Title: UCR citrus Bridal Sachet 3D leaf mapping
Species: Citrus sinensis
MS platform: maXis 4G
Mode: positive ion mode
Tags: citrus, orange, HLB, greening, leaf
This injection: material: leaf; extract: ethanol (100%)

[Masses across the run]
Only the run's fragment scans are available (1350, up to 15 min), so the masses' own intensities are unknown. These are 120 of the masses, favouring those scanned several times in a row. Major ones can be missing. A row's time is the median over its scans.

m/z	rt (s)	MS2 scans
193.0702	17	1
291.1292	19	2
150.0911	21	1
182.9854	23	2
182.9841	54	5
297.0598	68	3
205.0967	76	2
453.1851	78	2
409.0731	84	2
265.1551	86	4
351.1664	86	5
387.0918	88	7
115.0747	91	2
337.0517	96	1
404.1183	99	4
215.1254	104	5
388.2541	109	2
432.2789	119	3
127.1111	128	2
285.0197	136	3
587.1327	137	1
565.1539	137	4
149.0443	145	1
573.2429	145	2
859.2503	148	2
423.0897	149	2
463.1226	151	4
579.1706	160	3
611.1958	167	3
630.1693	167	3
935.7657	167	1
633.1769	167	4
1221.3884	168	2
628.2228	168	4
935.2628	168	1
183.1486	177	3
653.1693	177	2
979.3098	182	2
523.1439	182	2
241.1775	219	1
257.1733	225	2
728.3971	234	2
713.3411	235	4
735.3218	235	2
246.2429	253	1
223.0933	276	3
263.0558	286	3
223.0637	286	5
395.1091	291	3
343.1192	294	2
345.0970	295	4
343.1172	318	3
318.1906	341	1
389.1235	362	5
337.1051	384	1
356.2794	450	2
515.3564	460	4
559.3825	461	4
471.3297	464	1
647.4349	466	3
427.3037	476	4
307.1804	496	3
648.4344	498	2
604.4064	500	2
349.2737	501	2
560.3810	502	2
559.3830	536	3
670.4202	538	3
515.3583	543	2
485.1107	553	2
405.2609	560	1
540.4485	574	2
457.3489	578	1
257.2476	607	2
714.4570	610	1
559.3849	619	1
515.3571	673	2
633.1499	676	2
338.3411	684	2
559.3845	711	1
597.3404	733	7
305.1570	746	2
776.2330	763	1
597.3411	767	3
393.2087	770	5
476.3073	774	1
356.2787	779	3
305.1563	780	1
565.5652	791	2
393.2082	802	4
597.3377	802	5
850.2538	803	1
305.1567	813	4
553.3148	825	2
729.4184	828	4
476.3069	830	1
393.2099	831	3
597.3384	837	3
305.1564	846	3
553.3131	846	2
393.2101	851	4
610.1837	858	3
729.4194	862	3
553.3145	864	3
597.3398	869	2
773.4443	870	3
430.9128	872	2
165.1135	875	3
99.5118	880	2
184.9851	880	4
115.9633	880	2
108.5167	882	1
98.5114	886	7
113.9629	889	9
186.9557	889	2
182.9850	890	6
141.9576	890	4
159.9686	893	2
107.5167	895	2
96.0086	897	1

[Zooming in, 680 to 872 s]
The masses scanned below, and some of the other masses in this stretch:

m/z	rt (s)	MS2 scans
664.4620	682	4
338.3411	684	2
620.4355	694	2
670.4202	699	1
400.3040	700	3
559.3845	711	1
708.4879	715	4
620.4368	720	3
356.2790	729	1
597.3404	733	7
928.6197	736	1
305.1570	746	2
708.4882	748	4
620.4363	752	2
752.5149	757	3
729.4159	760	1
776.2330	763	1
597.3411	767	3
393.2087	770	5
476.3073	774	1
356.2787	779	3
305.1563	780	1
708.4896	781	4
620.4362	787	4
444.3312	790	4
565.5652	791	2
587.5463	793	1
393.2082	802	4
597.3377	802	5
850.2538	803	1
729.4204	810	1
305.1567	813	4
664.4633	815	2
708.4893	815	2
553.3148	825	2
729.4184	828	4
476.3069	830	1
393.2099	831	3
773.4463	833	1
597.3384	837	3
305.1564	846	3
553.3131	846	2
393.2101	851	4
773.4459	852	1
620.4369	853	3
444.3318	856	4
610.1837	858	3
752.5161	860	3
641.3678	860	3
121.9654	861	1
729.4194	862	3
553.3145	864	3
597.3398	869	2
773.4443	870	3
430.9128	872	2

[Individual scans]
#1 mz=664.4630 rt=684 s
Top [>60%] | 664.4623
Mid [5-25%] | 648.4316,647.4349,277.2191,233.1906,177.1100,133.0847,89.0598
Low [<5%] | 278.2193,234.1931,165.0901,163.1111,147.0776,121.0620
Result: The ion is C34H66NO11+. Estimated probability 0.99. Class: Benzene and substituted derivatives.
Peak assignments: 664.4623 C34H66NO11+ precursor; 648.4316 C33H62NO11+ loss of CH4; 647.4349 C34H63O11+ loss of NH3; 177.1100 C8H17O4+; 165.0901 C10H13O2+; 163.1111 C11H15O+; 133.0847 C6H13O3+; 89.0598 C4H9O2+

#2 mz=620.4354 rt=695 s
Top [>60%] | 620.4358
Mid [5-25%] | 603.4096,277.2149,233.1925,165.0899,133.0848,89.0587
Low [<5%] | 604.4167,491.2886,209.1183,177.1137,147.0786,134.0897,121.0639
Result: The ion is C32H62NO10+. Estimated probability 0.97.
Peak assignments: 620.4358 C32H62NO10+ precursor; 603.4096 C32H59O10+ loss of NH3; 277.2149 C18H29O2+; 209.1183 C12H17O3+; 165.0899 C10H13O2+; 147.0786 C10H11O+; 133.0848 C6H13O3+; 121.0639 C8H9O+; 89.0587 C4H9O2+

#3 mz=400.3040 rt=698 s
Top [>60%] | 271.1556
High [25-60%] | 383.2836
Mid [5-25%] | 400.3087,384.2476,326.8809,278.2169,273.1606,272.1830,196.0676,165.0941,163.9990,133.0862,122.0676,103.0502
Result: The ion is C22H42NO5+. Estimated probability 0.93.
Peak assignments: 400.3087 C22H42NO5+ precursor; 272.1830 C14H26NO4+; 271.1556 C14H23O5+

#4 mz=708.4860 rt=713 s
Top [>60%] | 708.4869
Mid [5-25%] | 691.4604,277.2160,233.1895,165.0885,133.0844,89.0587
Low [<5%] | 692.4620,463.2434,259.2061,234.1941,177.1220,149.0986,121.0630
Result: The ion is C36H70NO12+. Estimated probability 0.98.
Peak assignments: 708.4869 C36H70NO12+ precursor; 691.4604 C36H67O12+ loss of NH3; 277.2160 C18H29O2+; 259.2061 C18H27O+; 133.0844 C6H13O3+; 121.0630 C8H9O+; 89.0587 C4H9O2+

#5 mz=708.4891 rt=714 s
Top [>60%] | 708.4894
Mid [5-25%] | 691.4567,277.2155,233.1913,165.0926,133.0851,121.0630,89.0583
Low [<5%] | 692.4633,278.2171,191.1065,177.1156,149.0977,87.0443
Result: The ion is C36H70NO12+. Estimated probability 0.98.
Peak assignments: 708.4894 C36H70NO12+ precursor; 691.4567 C36H67O12+ loss of NH3; 277.2155 C18H29O2+; 191.1065 C12H15O2+; 133.0851 C6H13O3+; 121.0630 C8H9O+; 89.0583 C4H9O2+; 87.0443 C4H7O2+

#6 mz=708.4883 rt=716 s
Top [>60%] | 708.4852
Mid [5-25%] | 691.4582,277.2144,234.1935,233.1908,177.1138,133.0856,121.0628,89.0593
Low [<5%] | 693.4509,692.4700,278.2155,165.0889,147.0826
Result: The ion is C36H70NO12+. Estimated probability 0.98.
Peak assignments: 708.4852 C36H70NO12+ precursor; 691.4582 C36H67O12+ loss of NH3; 277.2144 C18H29O2+; 165.0889 C10H13O2+; 133.0856 C6H13O3+; 121.0628 C8H9O+; 89.0593 C4H9O2+

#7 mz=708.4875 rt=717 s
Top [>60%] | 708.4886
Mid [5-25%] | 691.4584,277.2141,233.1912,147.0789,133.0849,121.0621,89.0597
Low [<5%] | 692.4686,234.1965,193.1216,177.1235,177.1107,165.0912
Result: Ion C36H70NO12+, likely [M+NH4]+ of C36H66O12; structure open. Estimated probability 0.94.
Peak assignments: 708.4886 C36H70NO12+ precursor; 691.4584 C36H67O12+ loss of NH3; 277.2141 C18H29O2+; 193.1216 C12H17O2+; 177.1107 C8H17O4+; 165.0912 C10H13O2+; 147.0789 C10H11O+; 133.0849 C6H13O3+; 89.0597 C4H9O2+
Chance of each structure for C36H66O12 [M+NH4]+: 0.57 Octoxynol-11, CC(C)(C)CC(C)(C)c1ccc(OCCOCCOCCOCCOCCOCCOCCOCCOCCOCCOCCO)cc1; 0.08 CCCCCCCCc1ccc(OCCOCCOCCOCCOCCOCCOCCOCCOCCOCCOCCO)cc1; 0.35 other

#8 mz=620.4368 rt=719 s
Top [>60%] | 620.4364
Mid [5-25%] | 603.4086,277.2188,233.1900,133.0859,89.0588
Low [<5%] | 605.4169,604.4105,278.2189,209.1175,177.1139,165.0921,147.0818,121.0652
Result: The ion is C32H62NO10+. Estimated probability 0.99. Class: Benzene and substituted derivatives.
Peak assignments: 620.4364 C32H62NO10+ precursor; 603.4086 C32H59O10+ loss of NH3; 209.1175 C12H17O3+; 133.0859 C6H13O3+; 121.0652 C8H9O+; 89.0588 C4H9O2+

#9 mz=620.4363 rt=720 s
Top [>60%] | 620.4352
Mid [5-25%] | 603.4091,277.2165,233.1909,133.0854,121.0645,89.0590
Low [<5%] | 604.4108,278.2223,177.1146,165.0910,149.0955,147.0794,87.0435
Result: The ion is C32H62NO10+. Estimated probability 0.99.
Peak assignments: 620.4352 C32H62NO10+ precursor; 603.4091 C32H59O10+ loss of NH3; 277.2165 C18H29O2+; 165.0910 C10H13O2+; 149.0955 C10H13O+; 147.0794 C10H11O+; 133.0854 C6H13O3+; 121.0645 C8H9O+; 89.0590 C4H9O2+; 87.0435 C4H7O2+

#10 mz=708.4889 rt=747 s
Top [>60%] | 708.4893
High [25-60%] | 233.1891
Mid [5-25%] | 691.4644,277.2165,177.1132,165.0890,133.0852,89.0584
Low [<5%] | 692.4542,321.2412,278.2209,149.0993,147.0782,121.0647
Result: The ion is C36H70NO12+. Estimated probability 0.98.
Peak assignments: 708.4893 C36H70NO12+ precursor; 692.4542 C35H66NO12+ loss of CH4; 691.4644 C36H67O12+ loss of NH3; 321.2412 C20H33O3+; 277.2165 C18H29O2+; 165.0890 C10H13O2+; 133.0852 C6H13O3+; 121.0647 C8H9O+; 89.0584 C4H9O2+

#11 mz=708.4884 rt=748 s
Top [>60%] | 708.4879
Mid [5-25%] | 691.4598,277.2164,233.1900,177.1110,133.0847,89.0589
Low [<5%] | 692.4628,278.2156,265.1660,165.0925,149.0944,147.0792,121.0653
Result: Ion C36H70NO12+, likely [M+NH4]+ of C36H66O12; structure open. Estimated probability 0.95.
Peak assignments: 708.4879 C36H70NO12+ precursor; 691.4598 C36H67O12+ loss of NH3; 277.2164 C18H29O2+; 177.1110 C8H17O4+; 149.0944 C10H13O+; 147.0792 C10H11O+; 133.0847 C6H13O3+; 121.0653 C8H9O+; 89.0589 C4H9O2+
Chance of each structure for C36H66O12 [M+NH4]+: 0.51 Octoxynol-11, CC(C)(C)CC(C)(C)c1ccc(OCCOCCOCCOCCOCCOCCOCCOCCOCCOCCOCCO)cc1; 0.11 CCCCCCCCc1ccc(OCCOCCOCCOCCOCCOCCOCCOCCOCCOCCOCCO)cc1; 0.38 other

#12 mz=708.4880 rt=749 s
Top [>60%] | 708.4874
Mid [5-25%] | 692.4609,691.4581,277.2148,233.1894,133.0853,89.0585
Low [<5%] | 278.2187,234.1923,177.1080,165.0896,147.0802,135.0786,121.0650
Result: The ion is C36H70NO12+. Estimated probability 0.98.
Peak assignments: 708.4874 C36H70NO12+ precursor; 691.4581 C36H67O12+ loss of NH3; 277.2148 C18H29O2+; 165.0896 C10H13O2+; 147.0802 C10H11O+; 135.0786 C9H11O+; 133.0853 C6H13O3+; 121.0650 C8H9O+; 89.0585 C4H9O2+

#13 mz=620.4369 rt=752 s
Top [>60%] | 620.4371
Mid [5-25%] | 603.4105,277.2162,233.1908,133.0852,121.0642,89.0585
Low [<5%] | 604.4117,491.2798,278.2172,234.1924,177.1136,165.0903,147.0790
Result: The ion is C32H62NO10+. Estimated probability 0.99.
Peak assignments: 620.4371 C32H62NO10+ precursor; 603.4105 C32H59O10+ loss of NH3; 491.2798 C24H43O10+; 277.2162 C18H29O2+; 165.0903 C10H13O2+; 147.0790 C10H11O+; 133.0852 C6H13O3+; 121.0642 C8H9O+; 89.0585 C4H9O2+

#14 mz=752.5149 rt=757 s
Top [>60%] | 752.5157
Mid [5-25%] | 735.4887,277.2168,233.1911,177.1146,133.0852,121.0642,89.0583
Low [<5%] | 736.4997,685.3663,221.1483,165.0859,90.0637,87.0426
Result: The ion is C38H74NO13+. Estimated probability 0.99.
Peak assignments: 752.5157 C38H74NO13+ precursor; 735.4887 C38H71O13+ loss of NH3; 277.2168 C18H29O2+; 133.0852 C6H13O3+; 121.0642 C8H9O+; 89.0583 C4H9O2+; 87.0426 C4H7O2+

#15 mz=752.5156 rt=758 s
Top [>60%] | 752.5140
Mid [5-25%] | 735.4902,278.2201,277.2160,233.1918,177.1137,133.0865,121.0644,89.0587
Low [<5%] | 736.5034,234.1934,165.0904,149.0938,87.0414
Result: The ion is C38H74NO13+. Estimated probability 0.98.
Peak assignments: 752.5140 C38H74NO13+ precursor; 735.4902 C38H71O13+ loss of NH3; 277.2160 C18H29O2+; 165.0904 C10H13O2+; 133.0865 C6H13O3+; 121.0644 C8H9O+; 89.0587 C4H9O2+

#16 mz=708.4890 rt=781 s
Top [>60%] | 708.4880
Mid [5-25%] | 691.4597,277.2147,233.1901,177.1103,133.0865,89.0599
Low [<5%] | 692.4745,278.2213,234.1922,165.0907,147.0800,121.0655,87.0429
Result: Ion C36H70NO12+, likely [M+NH4]+ of C36H66O12; structure open. Estimated probability 0.95.
Peak assignments: 708.4880 C36H70NO12+ precursor; 691.4597 C36H67O12+ loss of NH3; 277.2147 C18H29O2+; 177.1103 C8H17O4+; 165.0907 C10H13O2+; 147.0800 C10H11O+; 133.0865 C6H13O3+; 121.0655 C8H9O+; 89.0599 C4H9O2+; 87.0429 C4H7O2+
Chance of each structure for C36H66O12 [M+NH4]+: 0.51 Octoxynol-11, CC(C)(C)CC(C)(C)c1ccc(OCCOCCOCCOCCOCCOCCOCCOCCOCCOCCOCCO)cc1; 0.11 CCCCCCCCc1ccc(OCCOCCOCCOCCOCCOCCOCCOCCOCCOCCOCCO)cc1; 0.38 other

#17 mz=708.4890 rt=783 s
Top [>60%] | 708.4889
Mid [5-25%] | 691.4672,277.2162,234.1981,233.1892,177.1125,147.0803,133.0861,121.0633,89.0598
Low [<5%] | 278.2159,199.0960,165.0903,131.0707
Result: Ion C36H70NO12+, likely [M+NH4]+ of C36H66O12; structure open. Estimated probability 0.95.
Peak assignments: 708.4889 C36H70NO12+ precursor; 277.2162 C18H29O2+; 199.0960 C10H15O4+; 177.1125 C8H17O4+; 165.0903 C10H13O2+; 147.0803 C10H11O+; 133.0861 C6H13O3+; 131.0707 C6H11O3+; 121.0633 C8H9O+; 89.0598 C4H9O2+
Chance of each structure for C36H66O12 [M+NH4]+: 0.51 Octoxynol-11, CC(C)(C)CC(C)(C)c1ccc(OCCOCCOCCOCCOCCOCCOCCOCCOCCOCCOCCO)cc1; 0.11 CCCCCCCCc1ccc(OCCOCCOCCOCCOCCOCCOCCOCCOCCOCCOCCO)cc1; 0.38 other

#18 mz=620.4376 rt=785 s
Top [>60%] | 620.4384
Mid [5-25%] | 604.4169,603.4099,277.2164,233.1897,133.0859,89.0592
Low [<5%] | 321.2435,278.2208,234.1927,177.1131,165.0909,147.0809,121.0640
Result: Ion C32H62NO10+, likely [M+NH4]+ of C32H58O10; structure open. Estimated probability 0.92.
Peak assignments: 620.4384 C32H62NO10+ precursor; 603.4099 C32H59O10+ loss of NH3; 277.2164 C18H29O2+; 177.1131 C8H17O4+; 165.0909 C10H13O2+; 147.0809 C10H11O+; 133.0859 C6H13O3+; 121.0640 C8H9O+; 89.0592 C4H9O2+
Chance of each structure for C32H58O10 [M+NH4]+: 0.48 Igepal CA, CC(C)(C)CC(C)(C)c1ccc(OCCOCCOCCOCCOCCOCCOCCOCCOCCO)cc1; 0.17 CCCCCCCCc1ccc(OCCOCCOCCOCCOCCOCCOCCOCCOCCO)cc1; 0.03 CCCCCCCCc1ccccc1OCCOCCOCCOCCOCCOCCOCCOCCOCCO; 0.32 other

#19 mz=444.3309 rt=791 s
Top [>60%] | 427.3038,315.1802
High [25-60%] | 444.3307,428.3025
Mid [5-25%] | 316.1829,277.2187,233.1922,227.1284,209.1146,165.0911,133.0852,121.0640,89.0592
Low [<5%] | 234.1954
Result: The ion is C24H46NO6+. Estimated probability 1.00.
Peak assignments: 444.3307 C24H46NO6+ precursor; 428.3025 C23H42NO6+ loss of CH4; 427.3038 C24H43O6+ loss of NH3; 315.1802 C16H27O6+; 227.1284 C12H19O4+; 209.1146 C12H17O3+; 165.0911 C10H13O2+; 121.0640 C8H9O+

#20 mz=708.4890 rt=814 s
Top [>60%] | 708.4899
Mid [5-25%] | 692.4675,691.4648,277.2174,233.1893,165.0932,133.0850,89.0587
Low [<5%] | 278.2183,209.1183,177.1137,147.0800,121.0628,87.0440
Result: The ion is C36H70NO12+. Estimated probability 0.99.
Peak assignments: 708.4899 C36H70NO12+ precursor; 691.4648 C36H67O12+ loss of NH3; 277.2174 C18H29O2+; 147.0800 C10H11O+; 133.0850 C6H13O3+; 121.0628 C8H9O+; 89.0587 C4H9O2+; 87.0440 C4H7O2+

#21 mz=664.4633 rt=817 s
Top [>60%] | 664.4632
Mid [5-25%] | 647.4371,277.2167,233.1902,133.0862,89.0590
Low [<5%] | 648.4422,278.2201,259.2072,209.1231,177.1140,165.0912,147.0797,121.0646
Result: The ion is C34H66NO11+. Estimated probability 0.99.
Peak assignments: 664.4632 C34H66NO11+ precursor; 647.4371 C34H63O11+ loss of NH3; 277.2167 C18H29O2+; 259.2072 C18H27O+; 165.0912 C10H13O2+; 147.0797 C10H11O+; 133.0862 C6H13O3+; 121.0646 C8H9O+; 89.0590 C4H9O2+

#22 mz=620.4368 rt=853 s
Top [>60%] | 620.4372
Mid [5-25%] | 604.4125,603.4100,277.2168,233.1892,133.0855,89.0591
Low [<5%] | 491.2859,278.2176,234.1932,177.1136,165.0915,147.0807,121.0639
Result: The ion is C32H62NO10+. Estimated probability 0.99.
Peak assignments: 620.4372 C32H62NO10+ precursor; 603.4100 C32H59O10+ loss of NH3; 491.2859 C24H43O10+; 277.2168 C18H29O2+; 165.0915 C10H13O2+; 147.0807 C10H11O+; 133.0855 C6H13O3+; 121.0639 C8H9O+; 89.0591 C4H9O2+

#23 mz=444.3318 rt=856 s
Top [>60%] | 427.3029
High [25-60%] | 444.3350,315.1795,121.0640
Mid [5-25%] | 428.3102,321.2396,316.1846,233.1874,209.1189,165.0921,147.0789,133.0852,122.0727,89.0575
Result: Likely CC(C)(C)CC(C)(C)c1ccc(OCCOCCOCCOCCOCCO)cc1 (C24H42O6, [M+NH4]+). Estimated probability 0.73.
Peak assignments: 444.3350 C24H46NO6+ precursor; 427.3029 C24H43O6+ loss of NH3; 315.1795 C16H27O6+ from *c1ccc(OCCOCCOCCOCCOCCO)cc1; 147.0789 C10H11O+; 121.0640 C8H9O+
Chance of each structure for C24H42O6 [M+NH4]+: 0.73 CC(C)(C)CC(C)(C)c1ccc(OCCOCCOCCOCCOCCO)cc1; 0.05 CCCCCC(C)(C)c1ccc(OCCOCCOCCOCCOCCO)cc1; 0.22 other

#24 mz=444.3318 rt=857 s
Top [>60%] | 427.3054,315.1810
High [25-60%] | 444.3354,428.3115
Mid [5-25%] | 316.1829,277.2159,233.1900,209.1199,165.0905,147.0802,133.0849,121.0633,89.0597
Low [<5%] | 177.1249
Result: Precursor loses NH3 to 427.3054. Low-mass fragments fit 89.0597 C4H9O2+.

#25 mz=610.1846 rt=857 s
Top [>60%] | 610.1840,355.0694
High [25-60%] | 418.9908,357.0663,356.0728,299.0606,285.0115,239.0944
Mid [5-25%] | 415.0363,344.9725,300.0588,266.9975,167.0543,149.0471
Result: Reads as siloxane background ion. A better scan would help confirm this. Estimated probability 0.93.

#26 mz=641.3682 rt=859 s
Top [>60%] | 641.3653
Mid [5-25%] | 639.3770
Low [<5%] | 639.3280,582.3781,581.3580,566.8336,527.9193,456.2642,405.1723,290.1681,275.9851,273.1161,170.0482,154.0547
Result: The ion is C32H58KO10+. This ion alone may not settle the call.

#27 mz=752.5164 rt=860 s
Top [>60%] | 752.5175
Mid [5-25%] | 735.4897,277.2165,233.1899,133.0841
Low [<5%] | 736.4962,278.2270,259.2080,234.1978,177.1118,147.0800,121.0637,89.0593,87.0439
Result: Ion C38H74NO13+, likely [M+NH4]+ of C38H70O13; structure open. Estimated probability 0.85.
Peak assignments: 752.5175 C38H74NO13+ precursor; 735.4897 C38H71O13+ loss of NH3; 277.2165 C18H29O2+; 177.1118 C8H17O4+; 147.0800 C10H11O+; 133.0841 C6H13O3+; 121.0637 C8H9O+; 89.0593 C4H9O2+; 87.0439 C4H7O2+
Chance of each structure for C38H70O13 [M+NH4]+: 0.51 CC(C)(C)CC(C)(C)c1ccc(OCCOCCOCCOCCOCCOCCOCCOCCOCCOCCOCCOCCO)cc1; 0.15 CCCCCCCCc1ccc(OCCOCCOCCOCCOCCOCCOCCOCCOCCOCCOCCOCCO)cc1; 0.34 other

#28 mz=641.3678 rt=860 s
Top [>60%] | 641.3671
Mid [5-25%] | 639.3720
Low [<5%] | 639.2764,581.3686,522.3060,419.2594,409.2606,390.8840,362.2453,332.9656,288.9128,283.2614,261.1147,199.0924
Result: The ion is C32H58KO10+. This ion alone may not settle the call.

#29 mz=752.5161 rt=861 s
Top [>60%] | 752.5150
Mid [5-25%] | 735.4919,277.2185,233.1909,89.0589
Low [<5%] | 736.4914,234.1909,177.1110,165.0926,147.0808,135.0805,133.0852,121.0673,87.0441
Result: [M+NH4]+ of C38H70O13; a weak lead is CC(C)(C)CC(C)(C)c1ccc(OCCOCCOCCOCCOCCOCCOCCOCCOCCOCCOCCOCCO)cc1 or something close to it. Estimated probability 0.51.
Peak assignments: 752.5150 C38H74NO13+ precursor; 735.4919 C38H71O13+ loss of NH3; 177.1110 C8H17O4+; 147.0808 C10H11O+; 135.0805 C9H11O+; 133.0852 C6H13O3+; 89.0589 C4H9O2+; 87.0441 C4H7O2+
Chance of each structure for C38H70O13 [M+NH4]+: 0.24 CC(C)(C)CC(C)(C)c1ccc(OCCOCCOCCOCCOCCOCCOCCOCCOCCOCCOCCOCCO)cc1; 0.08 CCCCCCCCc1ccc(OCCOCCOCCOCCOCCOCCOCCOCCOCCOCCOCCOCCO)cc1; 0.68 other

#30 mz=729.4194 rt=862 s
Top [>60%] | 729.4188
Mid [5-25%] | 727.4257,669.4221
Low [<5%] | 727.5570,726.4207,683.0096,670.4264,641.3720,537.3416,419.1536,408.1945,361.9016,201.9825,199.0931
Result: The ion is C36H66KO12+. This ion alone may not settle the call.

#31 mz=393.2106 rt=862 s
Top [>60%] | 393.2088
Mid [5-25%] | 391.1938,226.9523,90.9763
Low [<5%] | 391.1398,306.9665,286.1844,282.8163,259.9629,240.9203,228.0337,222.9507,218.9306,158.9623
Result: The ion is C16H34NaO9+. This ion alone may not settle the call.

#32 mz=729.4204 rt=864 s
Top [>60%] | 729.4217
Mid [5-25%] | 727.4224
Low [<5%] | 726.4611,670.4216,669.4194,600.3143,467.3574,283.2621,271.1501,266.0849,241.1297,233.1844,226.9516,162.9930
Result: The ion is C36H66KO12+. This ion alone may not settle the call.

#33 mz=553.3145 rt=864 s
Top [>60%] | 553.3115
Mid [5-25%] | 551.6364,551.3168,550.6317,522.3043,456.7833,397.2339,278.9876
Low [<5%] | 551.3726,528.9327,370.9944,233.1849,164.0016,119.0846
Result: Best ion formula, uncertain: C28H50KO8+. This ion alone may not settle the call.

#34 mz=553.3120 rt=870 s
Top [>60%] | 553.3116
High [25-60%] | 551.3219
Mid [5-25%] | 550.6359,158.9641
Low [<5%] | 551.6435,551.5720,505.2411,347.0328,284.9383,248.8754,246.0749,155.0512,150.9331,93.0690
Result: Best ion formula, uncertain: C28H50KO8+. This ion alone may not settle the call.

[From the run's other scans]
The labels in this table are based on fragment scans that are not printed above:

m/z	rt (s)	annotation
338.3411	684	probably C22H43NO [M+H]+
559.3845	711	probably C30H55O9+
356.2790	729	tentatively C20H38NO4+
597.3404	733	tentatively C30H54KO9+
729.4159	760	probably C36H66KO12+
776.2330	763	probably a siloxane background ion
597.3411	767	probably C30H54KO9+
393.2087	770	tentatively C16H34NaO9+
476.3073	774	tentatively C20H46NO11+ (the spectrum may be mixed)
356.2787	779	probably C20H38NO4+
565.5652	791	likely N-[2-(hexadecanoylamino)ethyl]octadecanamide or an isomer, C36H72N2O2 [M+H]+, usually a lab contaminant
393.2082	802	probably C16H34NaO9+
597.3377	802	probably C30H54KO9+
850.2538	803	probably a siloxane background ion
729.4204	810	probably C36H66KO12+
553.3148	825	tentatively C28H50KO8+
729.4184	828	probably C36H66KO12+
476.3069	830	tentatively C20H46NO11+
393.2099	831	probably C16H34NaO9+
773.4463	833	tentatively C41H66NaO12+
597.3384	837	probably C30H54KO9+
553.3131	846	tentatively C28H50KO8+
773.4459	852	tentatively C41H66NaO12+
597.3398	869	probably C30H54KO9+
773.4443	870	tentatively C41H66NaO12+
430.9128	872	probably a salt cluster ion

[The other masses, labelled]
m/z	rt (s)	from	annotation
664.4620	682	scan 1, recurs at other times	C34H66NO11+ (perhaps background, or a peak's tail)
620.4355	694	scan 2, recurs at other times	C32H62NO10+ (perhaps background, or a peak's tail)
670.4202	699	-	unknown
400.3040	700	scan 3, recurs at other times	C22H42NO5+ (perhaps background, or a peak's tail)
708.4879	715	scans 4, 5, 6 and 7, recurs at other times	probably C36H66O12 [M+NH4]+ (perhaps background, or a peak's tail)
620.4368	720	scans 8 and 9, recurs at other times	C32H62NO10+ (perhaps background, or a peak's tail)
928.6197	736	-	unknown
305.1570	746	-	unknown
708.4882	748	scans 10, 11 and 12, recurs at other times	probably C36H66O12 [M+NH4]+ (perhaps background, or a peak's tail)
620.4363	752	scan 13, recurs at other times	C32H62NO10+ (perhaps background, or a peak's tail)
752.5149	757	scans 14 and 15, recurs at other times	C38H74NO13+ (perhaps background, or a peak's tail)
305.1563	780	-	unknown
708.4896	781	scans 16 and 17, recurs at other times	probably C36H66O12 [M+NH4]+ (perhaps background, or a peak's tail)
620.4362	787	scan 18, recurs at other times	probably C32H58O10 [M+NH4]+ (perhaps background, or a peak's tail)
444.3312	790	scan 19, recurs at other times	C24H46NO6+ (perhaps background, or a peak's tail)
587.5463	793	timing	probably [M+Na]+ of the molecule that gives 565.5652 (likely N-[2-(hexadecanoylamino)ethyl]octadecanamide or an isomer), usually a lab contaminant
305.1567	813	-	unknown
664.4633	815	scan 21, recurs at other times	C34H66NO11+ (perhaps background, or a peak's tail)
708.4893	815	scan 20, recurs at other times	C36H70NO12+ (perhaps background, or a peak's tail)
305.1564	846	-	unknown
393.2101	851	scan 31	probably C16H34NaO9+
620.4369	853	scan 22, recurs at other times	C32H62NO10+ (perhaps background, or a peak's tail)
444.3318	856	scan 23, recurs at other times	likely CC(C)(C)CC(C)(C)c1ccc(OCCOCCOCCOCCOCCO)cc1, C24H42O6 [M+NH4]+, usually a lab contaminant (perhaps background, or a peak's tail)
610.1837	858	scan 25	probably a siloxane background ion
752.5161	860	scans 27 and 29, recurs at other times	tentatively CC(C)(C)CC(C)(C)c1ccc(OCCOCCOCCOCCOCCOCCOCCOCCOCCOCCOCCOCCO)cc1 or an isomer, C38H70O13 [M+NH4]+, usually a lab contaminant (perhaps background, or a peak's tail)
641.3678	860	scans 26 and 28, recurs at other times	probably C32H58KO10+ (perhaps background, or a peak's tail)
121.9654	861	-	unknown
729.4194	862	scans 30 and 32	probably C36H66KO12+
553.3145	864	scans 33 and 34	tentatively C28H50KO8+

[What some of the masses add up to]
- At 791 s, 2 masses probably come from one molecule, likely N-[2-(hexadecanoylamino)ethyl]octadecanamide or an isomer (C36H72N2O2), usually a lab contaminant: 565.5652 [M+H]+ and 587.5463 [M+Na]+.